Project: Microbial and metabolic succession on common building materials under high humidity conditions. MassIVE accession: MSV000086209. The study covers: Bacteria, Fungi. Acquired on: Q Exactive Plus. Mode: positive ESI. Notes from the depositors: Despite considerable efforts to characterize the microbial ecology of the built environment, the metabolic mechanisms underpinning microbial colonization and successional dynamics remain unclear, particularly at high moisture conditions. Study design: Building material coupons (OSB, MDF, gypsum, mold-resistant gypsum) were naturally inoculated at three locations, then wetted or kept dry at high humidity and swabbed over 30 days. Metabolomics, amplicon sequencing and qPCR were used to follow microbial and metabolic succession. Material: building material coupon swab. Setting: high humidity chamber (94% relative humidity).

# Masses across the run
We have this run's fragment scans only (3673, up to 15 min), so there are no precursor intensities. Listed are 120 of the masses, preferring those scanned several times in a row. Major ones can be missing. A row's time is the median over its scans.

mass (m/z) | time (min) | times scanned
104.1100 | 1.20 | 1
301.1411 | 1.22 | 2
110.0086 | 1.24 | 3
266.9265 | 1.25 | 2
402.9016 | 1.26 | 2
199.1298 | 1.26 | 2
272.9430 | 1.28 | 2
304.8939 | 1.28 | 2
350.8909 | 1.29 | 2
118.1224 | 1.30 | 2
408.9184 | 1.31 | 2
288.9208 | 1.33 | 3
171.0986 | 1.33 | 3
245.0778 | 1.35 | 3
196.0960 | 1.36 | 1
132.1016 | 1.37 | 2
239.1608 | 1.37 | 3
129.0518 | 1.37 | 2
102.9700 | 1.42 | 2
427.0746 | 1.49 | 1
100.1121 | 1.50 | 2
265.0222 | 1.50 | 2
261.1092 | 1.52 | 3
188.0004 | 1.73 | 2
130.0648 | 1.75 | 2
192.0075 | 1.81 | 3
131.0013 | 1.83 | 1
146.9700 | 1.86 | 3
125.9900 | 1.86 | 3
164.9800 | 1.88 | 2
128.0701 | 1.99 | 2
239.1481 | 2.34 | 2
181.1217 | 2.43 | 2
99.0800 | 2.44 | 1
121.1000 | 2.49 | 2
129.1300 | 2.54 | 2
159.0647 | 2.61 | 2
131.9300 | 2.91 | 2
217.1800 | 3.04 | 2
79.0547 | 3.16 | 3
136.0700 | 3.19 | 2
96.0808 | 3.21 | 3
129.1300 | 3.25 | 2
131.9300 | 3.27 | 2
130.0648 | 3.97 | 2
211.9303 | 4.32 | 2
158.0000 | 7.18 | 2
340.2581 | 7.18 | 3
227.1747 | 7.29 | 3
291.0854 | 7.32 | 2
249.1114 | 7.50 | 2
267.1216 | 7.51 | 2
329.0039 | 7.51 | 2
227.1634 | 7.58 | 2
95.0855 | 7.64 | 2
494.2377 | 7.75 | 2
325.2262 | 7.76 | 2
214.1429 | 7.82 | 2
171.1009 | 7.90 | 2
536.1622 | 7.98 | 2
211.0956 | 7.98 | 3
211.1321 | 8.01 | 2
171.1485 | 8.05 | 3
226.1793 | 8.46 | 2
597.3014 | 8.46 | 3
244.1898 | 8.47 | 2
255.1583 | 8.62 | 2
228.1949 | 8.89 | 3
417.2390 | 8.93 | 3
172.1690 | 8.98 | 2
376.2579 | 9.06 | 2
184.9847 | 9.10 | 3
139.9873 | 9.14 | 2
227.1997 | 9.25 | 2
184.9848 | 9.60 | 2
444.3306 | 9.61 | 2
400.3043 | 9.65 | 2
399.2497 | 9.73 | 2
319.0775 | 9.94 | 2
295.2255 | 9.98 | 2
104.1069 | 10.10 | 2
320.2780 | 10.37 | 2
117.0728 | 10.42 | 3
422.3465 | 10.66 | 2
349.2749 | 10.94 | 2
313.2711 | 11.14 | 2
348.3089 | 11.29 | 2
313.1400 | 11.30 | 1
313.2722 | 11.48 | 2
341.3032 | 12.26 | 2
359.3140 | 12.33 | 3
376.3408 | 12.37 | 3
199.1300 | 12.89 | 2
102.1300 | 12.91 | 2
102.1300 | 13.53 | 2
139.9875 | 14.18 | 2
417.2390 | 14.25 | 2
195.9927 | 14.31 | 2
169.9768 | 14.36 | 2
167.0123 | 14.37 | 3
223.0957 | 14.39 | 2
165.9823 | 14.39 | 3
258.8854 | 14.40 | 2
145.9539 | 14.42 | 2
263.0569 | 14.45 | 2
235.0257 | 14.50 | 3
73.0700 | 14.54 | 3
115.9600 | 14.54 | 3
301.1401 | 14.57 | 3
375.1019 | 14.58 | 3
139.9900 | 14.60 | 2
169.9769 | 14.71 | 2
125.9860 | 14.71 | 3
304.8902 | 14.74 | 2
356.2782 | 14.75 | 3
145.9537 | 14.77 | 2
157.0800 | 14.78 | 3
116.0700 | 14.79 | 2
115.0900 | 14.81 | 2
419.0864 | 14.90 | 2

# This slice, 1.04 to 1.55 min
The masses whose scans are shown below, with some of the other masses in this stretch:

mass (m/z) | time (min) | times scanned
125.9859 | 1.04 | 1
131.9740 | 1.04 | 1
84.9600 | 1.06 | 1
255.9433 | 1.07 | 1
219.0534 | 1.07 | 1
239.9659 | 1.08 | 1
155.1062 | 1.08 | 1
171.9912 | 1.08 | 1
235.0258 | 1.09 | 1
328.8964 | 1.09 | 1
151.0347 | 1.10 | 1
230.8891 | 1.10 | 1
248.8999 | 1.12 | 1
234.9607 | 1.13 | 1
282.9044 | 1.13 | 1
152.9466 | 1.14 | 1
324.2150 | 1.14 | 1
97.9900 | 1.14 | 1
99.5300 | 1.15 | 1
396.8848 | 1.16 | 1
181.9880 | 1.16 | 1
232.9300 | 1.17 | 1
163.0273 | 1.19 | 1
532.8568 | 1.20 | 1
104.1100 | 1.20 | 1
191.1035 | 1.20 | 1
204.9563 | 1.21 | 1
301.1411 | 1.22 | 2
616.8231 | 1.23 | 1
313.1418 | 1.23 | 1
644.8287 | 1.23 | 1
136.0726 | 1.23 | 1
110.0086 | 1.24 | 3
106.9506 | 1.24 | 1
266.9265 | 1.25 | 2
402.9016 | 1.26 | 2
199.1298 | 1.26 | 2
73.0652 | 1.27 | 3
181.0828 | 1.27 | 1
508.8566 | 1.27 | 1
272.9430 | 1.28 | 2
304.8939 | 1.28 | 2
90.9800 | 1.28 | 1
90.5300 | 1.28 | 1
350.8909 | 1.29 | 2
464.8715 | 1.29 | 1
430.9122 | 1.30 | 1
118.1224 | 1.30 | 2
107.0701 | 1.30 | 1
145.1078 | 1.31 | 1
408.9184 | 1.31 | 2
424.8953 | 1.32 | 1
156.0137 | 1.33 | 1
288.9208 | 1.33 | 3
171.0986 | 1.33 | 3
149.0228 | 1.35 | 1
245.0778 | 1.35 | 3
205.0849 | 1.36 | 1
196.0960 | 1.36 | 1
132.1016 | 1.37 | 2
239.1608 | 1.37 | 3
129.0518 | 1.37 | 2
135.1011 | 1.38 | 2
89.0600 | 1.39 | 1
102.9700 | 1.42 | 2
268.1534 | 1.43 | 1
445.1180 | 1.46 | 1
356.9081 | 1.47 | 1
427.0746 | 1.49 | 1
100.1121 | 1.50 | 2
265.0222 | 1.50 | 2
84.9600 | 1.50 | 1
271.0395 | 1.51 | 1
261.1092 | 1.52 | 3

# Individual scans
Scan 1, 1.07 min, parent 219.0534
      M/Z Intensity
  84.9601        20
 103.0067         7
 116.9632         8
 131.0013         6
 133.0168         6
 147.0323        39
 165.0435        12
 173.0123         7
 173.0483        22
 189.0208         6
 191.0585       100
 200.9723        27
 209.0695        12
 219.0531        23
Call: Reads as calcium adduct ion (CaC8H14NO2Na+).

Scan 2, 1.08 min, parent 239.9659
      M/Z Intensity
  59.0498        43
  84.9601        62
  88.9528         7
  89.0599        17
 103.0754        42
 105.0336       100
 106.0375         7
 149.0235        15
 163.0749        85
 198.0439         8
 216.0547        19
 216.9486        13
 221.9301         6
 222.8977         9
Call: Reads as inorganic or metal-containing ion. This scan alone may not settle the call.

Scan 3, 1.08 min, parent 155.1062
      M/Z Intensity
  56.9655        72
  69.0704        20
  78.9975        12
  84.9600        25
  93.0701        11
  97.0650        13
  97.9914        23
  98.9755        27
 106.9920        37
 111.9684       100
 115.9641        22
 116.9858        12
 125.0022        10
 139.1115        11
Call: Ion C9H15O2+, likely [M+H]+ of C9H14O2; structure open. Some main peaks are unassigned, so the spectrum may be mixed.

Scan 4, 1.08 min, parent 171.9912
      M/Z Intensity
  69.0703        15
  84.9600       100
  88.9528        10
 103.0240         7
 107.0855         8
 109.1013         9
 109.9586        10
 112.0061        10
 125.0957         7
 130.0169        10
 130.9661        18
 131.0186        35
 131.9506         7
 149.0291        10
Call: Reads as inorganic or metal-containing ion. This scan alone may not settle the call.

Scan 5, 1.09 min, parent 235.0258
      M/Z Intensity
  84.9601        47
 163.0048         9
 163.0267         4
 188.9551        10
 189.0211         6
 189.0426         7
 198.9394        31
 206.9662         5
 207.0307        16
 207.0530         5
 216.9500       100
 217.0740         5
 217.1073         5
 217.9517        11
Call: Reads as iron adduct ion (FeC7H15O5+). This scan alone may not settle the call.

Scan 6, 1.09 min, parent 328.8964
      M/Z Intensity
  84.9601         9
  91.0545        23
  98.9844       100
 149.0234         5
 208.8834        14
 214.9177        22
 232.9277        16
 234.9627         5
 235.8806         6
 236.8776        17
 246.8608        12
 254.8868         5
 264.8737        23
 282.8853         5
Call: Reads as inorganic or metal-containing ion.

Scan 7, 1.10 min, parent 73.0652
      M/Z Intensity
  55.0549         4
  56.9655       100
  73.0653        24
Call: Tentative composition C4H9O+. May be an in-source fragment. Some main peaks are unassigned, so the spectrum may be mixed.

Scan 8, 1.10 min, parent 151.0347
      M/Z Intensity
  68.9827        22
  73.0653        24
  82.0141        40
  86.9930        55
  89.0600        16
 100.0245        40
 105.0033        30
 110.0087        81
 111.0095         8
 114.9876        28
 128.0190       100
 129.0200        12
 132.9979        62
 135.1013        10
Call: Reads as magnesium adduct ion (MgC5H7N2O2+). This scan alone may not settle the call.

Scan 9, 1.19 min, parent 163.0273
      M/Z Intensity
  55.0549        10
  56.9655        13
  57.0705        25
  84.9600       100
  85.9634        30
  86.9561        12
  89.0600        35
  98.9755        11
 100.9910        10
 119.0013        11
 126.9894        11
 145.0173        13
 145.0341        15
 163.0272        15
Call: Neutral losses: H2O to 145.0173. By mass alone: 55.0549 C4H7+.

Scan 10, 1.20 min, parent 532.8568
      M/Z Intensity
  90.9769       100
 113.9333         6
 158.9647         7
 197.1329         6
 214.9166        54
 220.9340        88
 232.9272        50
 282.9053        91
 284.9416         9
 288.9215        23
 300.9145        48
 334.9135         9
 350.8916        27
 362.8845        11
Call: Reads as inorganic or metal-containing ion.

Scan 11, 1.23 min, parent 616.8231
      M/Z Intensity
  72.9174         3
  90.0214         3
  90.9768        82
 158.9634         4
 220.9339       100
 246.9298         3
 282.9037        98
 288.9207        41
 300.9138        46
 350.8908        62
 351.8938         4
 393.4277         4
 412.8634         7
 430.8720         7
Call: Reads as inorganic or metal-containing ion.

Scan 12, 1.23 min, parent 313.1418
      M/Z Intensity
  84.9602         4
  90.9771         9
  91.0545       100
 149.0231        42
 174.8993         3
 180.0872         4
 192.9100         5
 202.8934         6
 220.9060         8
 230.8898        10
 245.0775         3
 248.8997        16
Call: [M+H]+ of C19H20O4: Benzyl butyl phthalate, CCCCOC(=O)c1ccccc1C(=O)OCc1ccccc1, or an isomer much like it. Likely class: Benzene and substituted derivatives.
Peak assignments: m/z 149.0231 C8H5O3+; m/z 91.0545 C7H7+
Structure candidates for C19H20O4 [M+H]+, most likely first: Benzyl butyl phthalate, CCCCOC(=O)c1ccccc1C(=O)OCc1ccccc1, p=0.46; not listed, p=0.54

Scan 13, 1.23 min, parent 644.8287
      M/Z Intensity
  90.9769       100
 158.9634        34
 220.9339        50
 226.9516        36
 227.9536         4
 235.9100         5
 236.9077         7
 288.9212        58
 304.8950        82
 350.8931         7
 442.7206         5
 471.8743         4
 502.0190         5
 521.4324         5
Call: Reads as inorganic or metal-containing ion.

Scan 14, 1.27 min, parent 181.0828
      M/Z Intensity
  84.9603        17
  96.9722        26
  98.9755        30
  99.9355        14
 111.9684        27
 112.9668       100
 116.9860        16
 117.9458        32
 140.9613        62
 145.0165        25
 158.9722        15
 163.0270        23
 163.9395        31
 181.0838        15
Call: Tentative composition C8H14NaO3+. Another ion of the same compound would help confirm this. Some main peaks are unassigned, so the spectrum may be mixed.

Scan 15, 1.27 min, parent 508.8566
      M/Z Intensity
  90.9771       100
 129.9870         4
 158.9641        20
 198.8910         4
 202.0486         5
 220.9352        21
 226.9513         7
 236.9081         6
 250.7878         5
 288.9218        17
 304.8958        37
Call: Reads as inorganic or metal-containing ion.

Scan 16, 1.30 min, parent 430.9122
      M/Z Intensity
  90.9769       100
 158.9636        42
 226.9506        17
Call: Reads as salt cluster ion.

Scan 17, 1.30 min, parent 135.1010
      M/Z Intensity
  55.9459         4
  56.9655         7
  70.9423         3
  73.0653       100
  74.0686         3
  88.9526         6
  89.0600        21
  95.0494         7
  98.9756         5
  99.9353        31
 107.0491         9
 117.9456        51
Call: [M+H]+ of C6H14O3, probably 2-(2-Ethoxyethoxy)ethanol, CCOCCOCCO. Likely class: Organooxygen compounds.
Peak assignments: m/z 89.0600 C4H9O2+ (C2H6O lost); m/z 73.0653 C4H9O+ (*CCOCC)
Structure candidates for C6H14O3 [M+H]+, most likely first: 2-(2-Ethoxyethoxy)ethanol, CCOCCOCCO, p=0.79; not listed, p=0.21

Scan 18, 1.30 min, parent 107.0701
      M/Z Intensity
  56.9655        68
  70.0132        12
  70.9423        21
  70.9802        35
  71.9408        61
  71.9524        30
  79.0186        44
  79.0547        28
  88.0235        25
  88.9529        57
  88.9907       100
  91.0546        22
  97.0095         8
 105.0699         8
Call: Tentative composition C4H11O3+. Another ion of the same compound would help confirm this. Some main peaks are unassigned, so the spectrum may be mixed.

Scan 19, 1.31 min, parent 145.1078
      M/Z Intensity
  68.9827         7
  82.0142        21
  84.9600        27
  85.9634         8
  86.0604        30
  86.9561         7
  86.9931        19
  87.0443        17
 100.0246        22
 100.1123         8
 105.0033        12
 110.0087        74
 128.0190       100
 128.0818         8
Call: Tentative composition C5H13N4O+. This spectrum alone may not be enough to confirm it. Some main peaks are unassigned, so the spectrum may be mixed.

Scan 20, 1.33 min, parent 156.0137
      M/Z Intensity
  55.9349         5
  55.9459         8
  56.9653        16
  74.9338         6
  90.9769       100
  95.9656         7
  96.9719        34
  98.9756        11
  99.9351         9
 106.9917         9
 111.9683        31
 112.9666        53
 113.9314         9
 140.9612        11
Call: Reads as inorganic or metal-containing ion. This scan alone may not settle the call.

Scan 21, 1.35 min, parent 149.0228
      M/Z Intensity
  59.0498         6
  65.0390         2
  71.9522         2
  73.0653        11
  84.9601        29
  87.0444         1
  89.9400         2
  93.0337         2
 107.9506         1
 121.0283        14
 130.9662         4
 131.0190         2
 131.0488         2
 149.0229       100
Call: The ion is C8H5O3+.

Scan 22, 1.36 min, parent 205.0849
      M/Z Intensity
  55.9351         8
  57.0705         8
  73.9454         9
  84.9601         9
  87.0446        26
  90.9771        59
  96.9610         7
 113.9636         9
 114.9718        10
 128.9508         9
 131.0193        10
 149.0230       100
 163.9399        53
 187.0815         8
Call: [M+H-H2O]+ of C12H14O4; a weak lead is Monobutyl phthalate, CCCCOC(=O)c1ccccc1C(=O)O or something close to it. Likely class: Benzene and substituted derivatives.
Peak assignments: m/z 149.0230 C8H5O3+ (C4H8 lost); m/z 87.0446 C4H7O2+; m/z 57.0705 C4H9+
Structure candidates for C12H14O4 [M+H-H2O]+, most likely first: Monobutyl phthalate, CCCCOC(=O)c1ccccc1C(=O)O, p=0.29; not listed, p=0.71

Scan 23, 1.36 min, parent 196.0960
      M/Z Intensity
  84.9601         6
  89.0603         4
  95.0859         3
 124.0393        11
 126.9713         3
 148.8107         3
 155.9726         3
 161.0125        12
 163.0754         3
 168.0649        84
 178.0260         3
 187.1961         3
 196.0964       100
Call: Ion C10H14NO3+, likely [M]+ of C10H14NO3; structure open.
Peak assignments: m/z 196.0964 C10H14NO3+ (precursor); m/z 168.0649 C8H10NO3+ (C2H4 lost); m/z 124.0393 C6H6NO2+ (C4H8O lost); m/z 89.0603 C4H9O2+
Structure candidates for C10H14NO3 [M]+, most likely first: CCOC(=O)c1ccc[n+](CCO)c1 (in silico), p=0.13; CCOC(=O)c1cc[n+](CCO)cc1 (in silico), p=0.07; not listed, p=0.80

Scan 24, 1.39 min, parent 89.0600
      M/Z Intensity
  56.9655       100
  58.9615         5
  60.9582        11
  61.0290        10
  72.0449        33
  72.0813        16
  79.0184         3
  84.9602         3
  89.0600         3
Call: The ion is C4H9O2+. This scan alone may not settle the call. Some main peaks are unassigned, so the spectrum may be mixed.

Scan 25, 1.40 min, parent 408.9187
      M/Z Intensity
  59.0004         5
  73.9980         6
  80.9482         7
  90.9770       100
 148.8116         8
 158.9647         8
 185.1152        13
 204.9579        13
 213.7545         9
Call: Reads as inorganic or metal-containing ion.

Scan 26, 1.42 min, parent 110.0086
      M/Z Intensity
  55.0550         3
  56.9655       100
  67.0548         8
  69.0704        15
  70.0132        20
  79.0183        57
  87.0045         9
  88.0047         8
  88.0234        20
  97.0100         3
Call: Unassigned.

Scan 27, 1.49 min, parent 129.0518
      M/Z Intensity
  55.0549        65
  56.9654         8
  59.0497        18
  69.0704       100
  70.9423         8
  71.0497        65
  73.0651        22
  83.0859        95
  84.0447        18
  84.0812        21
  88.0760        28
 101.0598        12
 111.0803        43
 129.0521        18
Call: By mass alone: 84.0447 C4H6NO+, 59.0497 C3H7O+. Often a marker: 84.0447 (glutamate or glutamine fragment); isomers are possible.

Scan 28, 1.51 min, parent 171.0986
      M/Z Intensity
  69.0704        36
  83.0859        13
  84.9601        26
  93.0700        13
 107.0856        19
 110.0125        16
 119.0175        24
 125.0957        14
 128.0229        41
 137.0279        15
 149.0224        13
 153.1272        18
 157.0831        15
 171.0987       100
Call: Tentative composition C7H16NaO3+. Another ion of the same compound would help confirm this.

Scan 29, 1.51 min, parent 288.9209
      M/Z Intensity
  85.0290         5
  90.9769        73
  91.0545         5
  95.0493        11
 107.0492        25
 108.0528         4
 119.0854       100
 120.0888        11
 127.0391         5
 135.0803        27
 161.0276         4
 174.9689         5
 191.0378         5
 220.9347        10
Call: Reads as inorganic or metal-containing ion. This scan alone may not settle the call.

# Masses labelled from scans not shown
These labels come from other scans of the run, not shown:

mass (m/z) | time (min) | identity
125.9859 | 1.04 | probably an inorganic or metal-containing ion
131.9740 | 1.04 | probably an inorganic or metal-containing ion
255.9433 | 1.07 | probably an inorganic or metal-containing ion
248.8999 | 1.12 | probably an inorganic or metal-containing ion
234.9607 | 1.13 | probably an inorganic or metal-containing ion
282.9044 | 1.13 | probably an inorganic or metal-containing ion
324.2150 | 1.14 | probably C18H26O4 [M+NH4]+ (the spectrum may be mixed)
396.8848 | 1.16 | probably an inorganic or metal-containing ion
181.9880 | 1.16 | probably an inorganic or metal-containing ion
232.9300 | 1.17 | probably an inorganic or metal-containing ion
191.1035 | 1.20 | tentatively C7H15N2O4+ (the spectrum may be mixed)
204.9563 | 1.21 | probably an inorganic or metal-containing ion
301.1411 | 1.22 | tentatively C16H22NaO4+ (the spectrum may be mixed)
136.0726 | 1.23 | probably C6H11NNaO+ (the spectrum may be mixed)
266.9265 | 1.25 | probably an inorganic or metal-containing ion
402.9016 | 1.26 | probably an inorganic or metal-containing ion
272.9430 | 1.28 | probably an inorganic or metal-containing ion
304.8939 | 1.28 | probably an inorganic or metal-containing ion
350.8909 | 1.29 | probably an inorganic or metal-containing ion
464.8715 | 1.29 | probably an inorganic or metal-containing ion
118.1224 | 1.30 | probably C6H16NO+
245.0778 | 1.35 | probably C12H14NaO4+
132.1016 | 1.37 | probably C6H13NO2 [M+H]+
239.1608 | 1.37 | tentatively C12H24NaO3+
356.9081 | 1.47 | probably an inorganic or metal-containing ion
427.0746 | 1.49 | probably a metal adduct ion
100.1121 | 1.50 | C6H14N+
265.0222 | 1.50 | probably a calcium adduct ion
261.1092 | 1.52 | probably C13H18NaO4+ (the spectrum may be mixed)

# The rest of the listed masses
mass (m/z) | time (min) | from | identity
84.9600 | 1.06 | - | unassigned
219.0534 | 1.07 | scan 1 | probably a calcium adduct ion
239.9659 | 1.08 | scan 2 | probably an inorganic or metal-containing ion
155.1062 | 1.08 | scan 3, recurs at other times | probably C9H14O2 [M+H]+ (the spectrum may be mixed) (perhaps background, or a peak's tail)
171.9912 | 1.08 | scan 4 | probably an inorganic or metal-containing ion
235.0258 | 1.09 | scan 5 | probably an iron adduct ion
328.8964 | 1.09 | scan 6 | probably an inorganic or metal-containing ion
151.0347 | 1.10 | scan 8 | probably a magnesium adduct ion
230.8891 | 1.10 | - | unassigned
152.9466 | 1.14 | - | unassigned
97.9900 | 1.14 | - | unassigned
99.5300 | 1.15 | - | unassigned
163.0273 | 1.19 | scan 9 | unassigned
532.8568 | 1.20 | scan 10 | probably an inorganic or metal-containing ion
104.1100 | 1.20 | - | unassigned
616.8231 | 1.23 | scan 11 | probably an inorganic or metal-containing ion
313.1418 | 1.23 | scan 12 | Benzyl butyl phthalate or an isomer, C19H20O4 [M+H]+, usually a lab contaminant
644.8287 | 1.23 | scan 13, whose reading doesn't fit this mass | unassigned
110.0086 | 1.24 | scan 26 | unassigned
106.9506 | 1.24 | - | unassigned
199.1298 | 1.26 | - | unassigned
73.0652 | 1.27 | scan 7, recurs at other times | tentatively C4H9O+ (the spectrum may be mixed) (perhaps background, or a peak's tail)
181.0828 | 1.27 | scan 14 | tentatively C8H14NaO3+ (the spectrum may be mixed)
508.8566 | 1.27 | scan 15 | probably an inorganic or metal-containing ion
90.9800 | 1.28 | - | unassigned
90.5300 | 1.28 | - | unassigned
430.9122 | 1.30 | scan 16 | probably a salt cluster ion
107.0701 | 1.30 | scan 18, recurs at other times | tentatively C4H11O3+ (the spectrum may be mixed) (perhaps background, or a peak's tail)
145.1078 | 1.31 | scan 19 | tentatively C5H13N4O+ (the spectrum may be mixed)
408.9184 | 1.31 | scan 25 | probably an inorganic or metal-containing ion
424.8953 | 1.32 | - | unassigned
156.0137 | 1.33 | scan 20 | probably an inorganic or metal-containing ion
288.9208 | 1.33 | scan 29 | probably an inorganic or metal-containing ion
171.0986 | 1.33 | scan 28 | tentatively C7H16NaO3+
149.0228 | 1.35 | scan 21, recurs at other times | probably C8H5O3+ (perhaps background, or a peak's tail)
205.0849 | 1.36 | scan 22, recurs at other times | tentatively Monobutyl phthalate or an isomer, C12H14O4 [M+H-H2O]+, usually a lab contaminant (perhaps background, or a peak's tail)
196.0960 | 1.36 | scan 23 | probably C10H14NO3 [M]+
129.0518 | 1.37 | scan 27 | unassigned
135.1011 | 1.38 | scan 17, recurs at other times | likely 2-(2-Ethoxyethoxy)ethanol, C6H14O3 [M+H]+, usually a lab contaminant (perhaps background, or a peak's tail)
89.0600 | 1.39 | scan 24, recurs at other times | probably C4H9O2+ (the spectrum may be mixed) (perhaps background, or a peak's tail)
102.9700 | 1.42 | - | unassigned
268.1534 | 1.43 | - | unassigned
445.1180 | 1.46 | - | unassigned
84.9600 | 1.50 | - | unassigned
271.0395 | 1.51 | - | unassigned